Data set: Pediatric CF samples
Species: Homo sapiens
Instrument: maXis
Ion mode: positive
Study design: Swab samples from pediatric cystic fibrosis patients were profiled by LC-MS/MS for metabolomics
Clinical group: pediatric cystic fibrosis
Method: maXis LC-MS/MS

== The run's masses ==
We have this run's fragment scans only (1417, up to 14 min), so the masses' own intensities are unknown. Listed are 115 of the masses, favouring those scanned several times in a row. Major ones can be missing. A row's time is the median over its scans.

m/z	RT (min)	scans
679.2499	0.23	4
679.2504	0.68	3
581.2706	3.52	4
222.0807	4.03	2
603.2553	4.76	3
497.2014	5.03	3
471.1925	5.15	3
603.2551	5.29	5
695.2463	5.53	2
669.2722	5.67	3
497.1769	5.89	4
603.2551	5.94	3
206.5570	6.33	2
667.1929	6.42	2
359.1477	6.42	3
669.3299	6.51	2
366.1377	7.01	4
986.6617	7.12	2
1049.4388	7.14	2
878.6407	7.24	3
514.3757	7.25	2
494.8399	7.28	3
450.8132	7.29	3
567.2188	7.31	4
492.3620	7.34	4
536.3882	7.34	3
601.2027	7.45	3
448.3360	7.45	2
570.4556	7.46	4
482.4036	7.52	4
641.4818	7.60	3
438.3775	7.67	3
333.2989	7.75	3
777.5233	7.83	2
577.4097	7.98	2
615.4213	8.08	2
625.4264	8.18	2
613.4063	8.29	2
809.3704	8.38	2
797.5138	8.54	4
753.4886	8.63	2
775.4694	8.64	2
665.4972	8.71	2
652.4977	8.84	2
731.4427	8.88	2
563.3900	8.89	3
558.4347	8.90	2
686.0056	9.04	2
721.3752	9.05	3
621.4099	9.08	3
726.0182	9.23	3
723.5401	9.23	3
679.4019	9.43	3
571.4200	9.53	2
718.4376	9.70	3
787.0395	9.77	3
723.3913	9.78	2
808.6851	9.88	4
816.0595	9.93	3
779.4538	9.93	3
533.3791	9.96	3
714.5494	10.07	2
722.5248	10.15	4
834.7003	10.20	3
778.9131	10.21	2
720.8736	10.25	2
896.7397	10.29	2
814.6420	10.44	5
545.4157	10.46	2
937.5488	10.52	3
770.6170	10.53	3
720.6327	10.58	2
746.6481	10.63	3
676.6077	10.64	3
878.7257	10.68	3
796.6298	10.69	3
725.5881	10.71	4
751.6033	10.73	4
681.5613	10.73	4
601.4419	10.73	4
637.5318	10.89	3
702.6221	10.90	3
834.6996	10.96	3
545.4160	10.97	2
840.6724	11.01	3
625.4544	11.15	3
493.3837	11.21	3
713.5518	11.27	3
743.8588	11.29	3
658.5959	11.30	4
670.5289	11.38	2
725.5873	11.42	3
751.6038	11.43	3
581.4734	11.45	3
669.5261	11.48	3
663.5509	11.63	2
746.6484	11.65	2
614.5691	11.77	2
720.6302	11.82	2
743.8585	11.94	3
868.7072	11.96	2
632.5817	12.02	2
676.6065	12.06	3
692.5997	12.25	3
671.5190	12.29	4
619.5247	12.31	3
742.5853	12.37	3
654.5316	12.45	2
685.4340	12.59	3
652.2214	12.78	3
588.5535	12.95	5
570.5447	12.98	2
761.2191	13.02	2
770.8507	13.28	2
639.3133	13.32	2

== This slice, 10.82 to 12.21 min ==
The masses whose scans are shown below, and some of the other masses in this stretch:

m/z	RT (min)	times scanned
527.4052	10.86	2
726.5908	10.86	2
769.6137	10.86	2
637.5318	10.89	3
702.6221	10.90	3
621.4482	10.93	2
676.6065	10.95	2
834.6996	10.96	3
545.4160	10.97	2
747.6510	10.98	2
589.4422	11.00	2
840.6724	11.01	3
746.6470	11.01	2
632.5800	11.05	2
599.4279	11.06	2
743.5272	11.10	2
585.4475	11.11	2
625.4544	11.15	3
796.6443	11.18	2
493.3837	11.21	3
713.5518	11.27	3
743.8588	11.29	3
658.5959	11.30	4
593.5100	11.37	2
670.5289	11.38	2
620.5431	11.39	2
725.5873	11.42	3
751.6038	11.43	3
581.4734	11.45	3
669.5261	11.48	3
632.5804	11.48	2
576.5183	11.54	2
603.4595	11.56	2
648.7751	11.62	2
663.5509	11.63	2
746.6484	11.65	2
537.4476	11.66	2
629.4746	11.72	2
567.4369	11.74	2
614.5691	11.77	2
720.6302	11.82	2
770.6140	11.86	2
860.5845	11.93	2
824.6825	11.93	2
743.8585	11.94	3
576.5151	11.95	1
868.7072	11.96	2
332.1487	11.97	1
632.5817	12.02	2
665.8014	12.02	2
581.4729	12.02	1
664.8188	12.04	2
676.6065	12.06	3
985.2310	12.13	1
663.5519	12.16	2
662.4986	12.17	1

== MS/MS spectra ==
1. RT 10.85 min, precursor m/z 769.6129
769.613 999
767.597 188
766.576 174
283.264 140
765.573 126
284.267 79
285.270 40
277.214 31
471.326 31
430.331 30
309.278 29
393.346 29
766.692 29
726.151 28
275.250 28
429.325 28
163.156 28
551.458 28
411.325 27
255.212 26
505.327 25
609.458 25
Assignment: Best ion formula, uncertain: C43H86NaO9+. This ion alone may not settle the call.

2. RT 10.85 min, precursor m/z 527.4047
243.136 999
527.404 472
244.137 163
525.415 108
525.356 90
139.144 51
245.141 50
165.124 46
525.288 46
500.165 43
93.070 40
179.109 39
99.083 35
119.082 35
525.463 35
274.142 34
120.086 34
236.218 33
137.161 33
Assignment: Best ion formula, uncertain: C32H56NaO4+. This ion alone may not settle the call. Estimated probability 0.61.
Peak formulas, by exact mass: 527.404 C32H56NaO4+ (precursor); 243.136 C14H20NaO2+; 165.124 C9H18NaO+

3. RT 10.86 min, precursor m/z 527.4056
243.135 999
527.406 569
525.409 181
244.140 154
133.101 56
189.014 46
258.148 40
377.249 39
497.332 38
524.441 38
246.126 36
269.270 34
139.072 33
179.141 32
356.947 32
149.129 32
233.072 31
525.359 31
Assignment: Best ion formula, uncertain: C32H56NaO4+. Estimated probability 0.54.
Peak formulas, by exact mass: 527.406 C32H56NaO4+ (precursor); 243.135 C14H20NaO2+; 133.101 C10H13+

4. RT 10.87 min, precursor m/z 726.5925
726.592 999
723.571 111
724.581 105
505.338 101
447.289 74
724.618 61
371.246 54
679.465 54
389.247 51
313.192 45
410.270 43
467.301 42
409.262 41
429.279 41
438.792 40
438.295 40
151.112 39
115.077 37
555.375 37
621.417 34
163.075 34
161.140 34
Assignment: By mass alone: 161.140 C6H17N4O+.

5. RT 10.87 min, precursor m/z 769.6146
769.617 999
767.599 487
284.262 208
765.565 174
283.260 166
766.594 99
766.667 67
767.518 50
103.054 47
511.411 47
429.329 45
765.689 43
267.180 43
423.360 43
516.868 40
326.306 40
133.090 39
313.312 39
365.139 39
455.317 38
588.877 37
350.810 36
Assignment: Best ion formula, uncertain: C43H86NaO9+. This ion alone may not settle the call.

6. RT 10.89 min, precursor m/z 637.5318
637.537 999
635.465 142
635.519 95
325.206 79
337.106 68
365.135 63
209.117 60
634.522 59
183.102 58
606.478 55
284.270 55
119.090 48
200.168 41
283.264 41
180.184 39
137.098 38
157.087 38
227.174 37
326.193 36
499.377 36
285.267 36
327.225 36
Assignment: Unassigned.

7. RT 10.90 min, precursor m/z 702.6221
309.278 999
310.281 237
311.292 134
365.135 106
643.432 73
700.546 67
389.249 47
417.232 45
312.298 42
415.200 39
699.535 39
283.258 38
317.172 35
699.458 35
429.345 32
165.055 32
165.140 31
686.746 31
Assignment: Best ion formula, uncertain: C41H84NO7+. Estimated probability 0.55.
Peak formulas, by exact mass: 311.292 C20H39O2+; 309.278 C20H37O2+

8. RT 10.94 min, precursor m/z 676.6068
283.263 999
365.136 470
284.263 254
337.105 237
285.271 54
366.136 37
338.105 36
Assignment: [M+NH4]+ of C39H78O7; probably CCCCCCCCCCCCCCCC(=O)OCCOCCOCCOCCOCCOCCCCCCCCCCCCC or a near isomer. Estimated probability 0.72.
Peak formulas, by exact mass: 283.263 C18H35O2+

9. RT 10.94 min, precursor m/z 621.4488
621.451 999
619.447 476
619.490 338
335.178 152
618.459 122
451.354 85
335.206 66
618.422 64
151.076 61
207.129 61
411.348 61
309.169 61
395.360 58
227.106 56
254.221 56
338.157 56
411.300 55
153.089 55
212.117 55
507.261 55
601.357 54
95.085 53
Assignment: By mass alone: 95.085 C7H11+.

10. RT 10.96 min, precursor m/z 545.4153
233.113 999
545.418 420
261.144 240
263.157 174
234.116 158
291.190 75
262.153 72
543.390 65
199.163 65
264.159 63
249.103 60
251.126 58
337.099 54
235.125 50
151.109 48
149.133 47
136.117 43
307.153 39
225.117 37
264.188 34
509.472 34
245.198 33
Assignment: C32H58NaO5+; most likely C32H58O5 as [M+Na]+. No structure assigned. A better scan would help confirm this. Estimated probability 0.79.
Peak formulas, by exact mass: 545.418 C32H58NaO5+ (precursor); 251.126 C14H19O4+; 233.113 C12H18NaO3+; 151.109 C8H16NaO+; 149.133 C11H17+

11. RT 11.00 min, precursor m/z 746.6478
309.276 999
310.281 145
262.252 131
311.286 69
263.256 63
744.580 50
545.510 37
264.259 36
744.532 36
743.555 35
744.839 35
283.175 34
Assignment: Best ion formula, uncertain: C43H88NO8+. This ion alone may not settle the call. Estimated probability 0.54.
Peak formulas, by exact mass: 309.276 C20H37O2+; 262.252 C18H32N+

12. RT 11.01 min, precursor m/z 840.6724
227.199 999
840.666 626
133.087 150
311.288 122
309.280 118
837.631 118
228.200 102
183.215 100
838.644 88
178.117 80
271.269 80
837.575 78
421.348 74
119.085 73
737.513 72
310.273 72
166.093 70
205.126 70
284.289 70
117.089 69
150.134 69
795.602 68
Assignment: By mass alone: 119.085 C9H11+.

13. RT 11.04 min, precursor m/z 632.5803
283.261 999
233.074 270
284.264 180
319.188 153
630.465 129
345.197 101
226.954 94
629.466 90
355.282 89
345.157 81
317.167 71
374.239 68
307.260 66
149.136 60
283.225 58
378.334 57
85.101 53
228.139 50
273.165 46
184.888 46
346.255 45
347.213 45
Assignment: C37H78NO6+; most likely C37H74O6 as [M+NH4]+. No structure assigned. Estimated probability 0.91. Class: Fatty Acyls. A better scan would help confirm this.
Structure candidates for C37H74O6 [M+NH4]+, most likely first: CCCCCCCCCCCCCCCC(=O)OCCOCCOCCOCCOCCCCCCCCCCCCC 0.45; none of these 0.55
Peak formulas, by exact mass: 283.261 C18H35O2+; 283.225 C17H31O3+; 85.101 C6H13+

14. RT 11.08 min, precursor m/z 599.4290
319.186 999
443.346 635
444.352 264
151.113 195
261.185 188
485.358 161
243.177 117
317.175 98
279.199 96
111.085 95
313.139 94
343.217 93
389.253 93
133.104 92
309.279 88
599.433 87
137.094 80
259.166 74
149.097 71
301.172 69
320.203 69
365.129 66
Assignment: Best ion formula, uncertain: C37H59O6+. A better scan would help confirm this. Some main peaks are unassigned, so the spectrum may be mixed.

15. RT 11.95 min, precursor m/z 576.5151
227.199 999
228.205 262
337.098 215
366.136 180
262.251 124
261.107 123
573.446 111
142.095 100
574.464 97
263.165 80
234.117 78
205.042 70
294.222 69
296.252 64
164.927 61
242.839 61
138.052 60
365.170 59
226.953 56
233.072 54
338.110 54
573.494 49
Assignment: Best ion formula, uncertain: C33H70NO6+. A better scan would help confirm this. Estimated probability 0.63.
Structure candidates for C33H66O6 [M+NH4]+, most likely first: 2-[2-[2-(2-tridecoxyethoxy)ethoxy]ethoxy]ethyl dodecanoate, CCCCCCCCCCCCCOCCOCCOCCOCCOC(=O)CCCCCCCCCCC 0.26; none of these 0.74
Peak formulas, by exact mass: 262.251 C18H32N+; 227.199 C14H27O2+

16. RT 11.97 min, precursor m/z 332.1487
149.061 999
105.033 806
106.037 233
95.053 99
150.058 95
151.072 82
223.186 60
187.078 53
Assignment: Ion formula C18H22NO5+; adduct and structure open. A better scan would help confirm this. Some main peaks are unassigned, so the spectrum may be mixed.

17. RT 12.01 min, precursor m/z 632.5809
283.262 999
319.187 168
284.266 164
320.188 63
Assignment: Tentatively CCCCCCCCCCCCCCCC(=O)OCCOCCOCCOCCOCCCCCCCCCCCCC or a related isomer (C37H74O6, [M+NH4]+). Estimated probability 0.52. Class: Fatty Acyls.
Structure candidates for C37H74O6 [M+NH4]+, most likely first: CCCCCCCCCCCCCCCC(=O)OCCOCCOCCOCCOCCCCCCCCCCCCC 0.39; none of these 0.61
Peak formulas, by exact mass: 283.262 C18H35O2+

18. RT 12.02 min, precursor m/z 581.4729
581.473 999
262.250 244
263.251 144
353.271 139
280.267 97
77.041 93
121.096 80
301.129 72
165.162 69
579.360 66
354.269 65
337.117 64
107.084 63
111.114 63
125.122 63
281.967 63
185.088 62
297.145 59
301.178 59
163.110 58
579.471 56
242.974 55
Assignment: Best ion formula, uncertain: C33H66NaO6+. This ion alone may not settle the call.

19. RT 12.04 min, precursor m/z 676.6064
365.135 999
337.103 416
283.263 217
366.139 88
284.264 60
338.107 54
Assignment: Best ion formula, uncertain: C39H82NO7+.

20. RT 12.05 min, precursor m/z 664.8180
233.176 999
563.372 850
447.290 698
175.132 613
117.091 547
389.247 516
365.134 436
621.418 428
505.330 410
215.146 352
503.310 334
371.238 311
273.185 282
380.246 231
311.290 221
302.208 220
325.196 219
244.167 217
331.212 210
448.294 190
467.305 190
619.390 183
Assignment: By mass alone: 117.091 C6H13O2+.

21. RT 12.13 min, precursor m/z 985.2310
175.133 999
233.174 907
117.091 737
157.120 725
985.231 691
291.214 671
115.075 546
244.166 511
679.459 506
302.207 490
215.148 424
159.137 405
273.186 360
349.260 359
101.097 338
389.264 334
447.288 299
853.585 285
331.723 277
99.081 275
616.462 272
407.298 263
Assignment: By mass alone: 117.091 C6H13O2+, 115.075 C6H11O2+, 99.081 C6H11O+.

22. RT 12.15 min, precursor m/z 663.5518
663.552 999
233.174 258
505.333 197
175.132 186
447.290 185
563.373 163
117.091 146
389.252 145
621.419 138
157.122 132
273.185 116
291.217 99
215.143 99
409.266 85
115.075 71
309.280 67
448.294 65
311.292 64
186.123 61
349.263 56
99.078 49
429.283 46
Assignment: Best ion formula, uncertain: C41H75O6+. A better scan would help confirm this.

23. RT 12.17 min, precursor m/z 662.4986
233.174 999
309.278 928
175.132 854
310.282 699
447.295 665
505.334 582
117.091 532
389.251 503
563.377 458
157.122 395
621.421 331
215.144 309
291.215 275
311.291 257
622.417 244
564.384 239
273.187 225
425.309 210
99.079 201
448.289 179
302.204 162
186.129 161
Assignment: By mass alone: 157.122 C9H17O2+, 117.091 C6H13O2+.

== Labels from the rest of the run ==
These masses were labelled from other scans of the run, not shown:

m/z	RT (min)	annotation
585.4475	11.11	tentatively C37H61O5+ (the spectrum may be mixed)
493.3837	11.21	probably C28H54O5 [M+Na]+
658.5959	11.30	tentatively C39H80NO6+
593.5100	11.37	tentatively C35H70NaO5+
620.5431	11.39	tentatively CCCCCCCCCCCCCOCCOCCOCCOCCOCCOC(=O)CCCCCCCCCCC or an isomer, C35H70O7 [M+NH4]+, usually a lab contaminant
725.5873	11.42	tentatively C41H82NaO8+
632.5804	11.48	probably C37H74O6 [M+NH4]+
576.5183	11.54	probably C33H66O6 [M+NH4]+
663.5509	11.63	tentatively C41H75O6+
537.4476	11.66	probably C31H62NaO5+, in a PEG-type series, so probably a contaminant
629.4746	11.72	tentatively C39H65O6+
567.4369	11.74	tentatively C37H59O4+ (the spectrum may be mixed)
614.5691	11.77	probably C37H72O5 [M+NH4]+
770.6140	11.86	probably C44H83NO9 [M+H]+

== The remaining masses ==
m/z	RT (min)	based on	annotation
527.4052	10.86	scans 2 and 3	tentatively C32H56NaO4+
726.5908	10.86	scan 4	unassigned
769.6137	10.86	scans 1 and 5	tentatively C43H86NaO9+
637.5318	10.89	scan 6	unassigned
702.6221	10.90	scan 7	tentatively C41H84NO7+
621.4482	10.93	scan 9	unassigned
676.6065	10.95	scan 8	likely CCCCCCCCCCCCCCCC(=O)OCCOCCOCCOCCOCCOCCCCCCCCCCCCC or an isomer, C39H78O7 [M+NH4]+, usually a lab contaminant
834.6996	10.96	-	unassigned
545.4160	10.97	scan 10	probably C32H58O5 [M+Na]+
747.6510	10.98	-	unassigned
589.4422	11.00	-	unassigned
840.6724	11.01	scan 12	unassigned
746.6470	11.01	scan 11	tentatively C43H88NO8+
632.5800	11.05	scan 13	probably C37H74O6 [M+NH4]+
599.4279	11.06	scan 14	tentatively C37H59O6+ (the spectrum may be mixed)
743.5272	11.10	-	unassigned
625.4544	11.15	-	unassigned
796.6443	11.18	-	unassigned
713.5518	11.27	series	probably a PEG-type polymer or detergent, one of a series 44.026 Da apart in neutral mass
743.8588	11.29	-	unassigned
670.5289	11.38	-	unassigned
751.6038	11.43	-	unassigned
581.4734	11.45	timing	probably [M+Na]+ of the molecule that gives 576.5183 (C33H66O6)
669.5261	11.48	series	probably a PEG-type polymer or detergent, one of a series 44.026 Da apart in neutral mass
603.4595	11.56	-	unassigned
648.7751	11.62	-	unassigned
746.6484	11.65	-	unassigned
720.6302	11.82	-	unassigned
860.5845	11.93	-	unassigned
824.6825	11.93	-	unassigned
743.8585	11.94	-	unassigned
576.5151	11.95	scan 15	tentatively C33H70NO6+
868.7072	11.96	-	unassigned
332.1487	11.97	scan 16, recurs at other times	probably C18H22NO5+ (the spectrum may be mixed) (perhaps background, or a peak's tail)
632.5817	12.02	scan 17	tentatively CCCCCCCCCCCCCCCC(=O)OCCOCCOCCOCCOCCCCCCCCCCCCC or an isomer, C37H74O6 [M+NH4]+, usually a lab contaminant
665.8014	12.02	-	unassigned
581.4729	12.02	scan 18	tentatively C33H66NaO6+, in a PEG-type series, so probably a contaminant
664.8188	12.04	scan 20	unassigned
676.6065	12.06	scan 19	tentatively C39H82NO7+
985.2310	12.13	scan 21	unassigned
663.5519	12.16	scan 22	tentatively C41H75O6+
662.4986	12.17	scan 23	unassigned

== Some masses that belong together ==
- At 11.54 min, 2 masses probably come from one molecule, C33H66O6: 576.5183 [M+NH4]+ and 581.4734 [M+Na]+.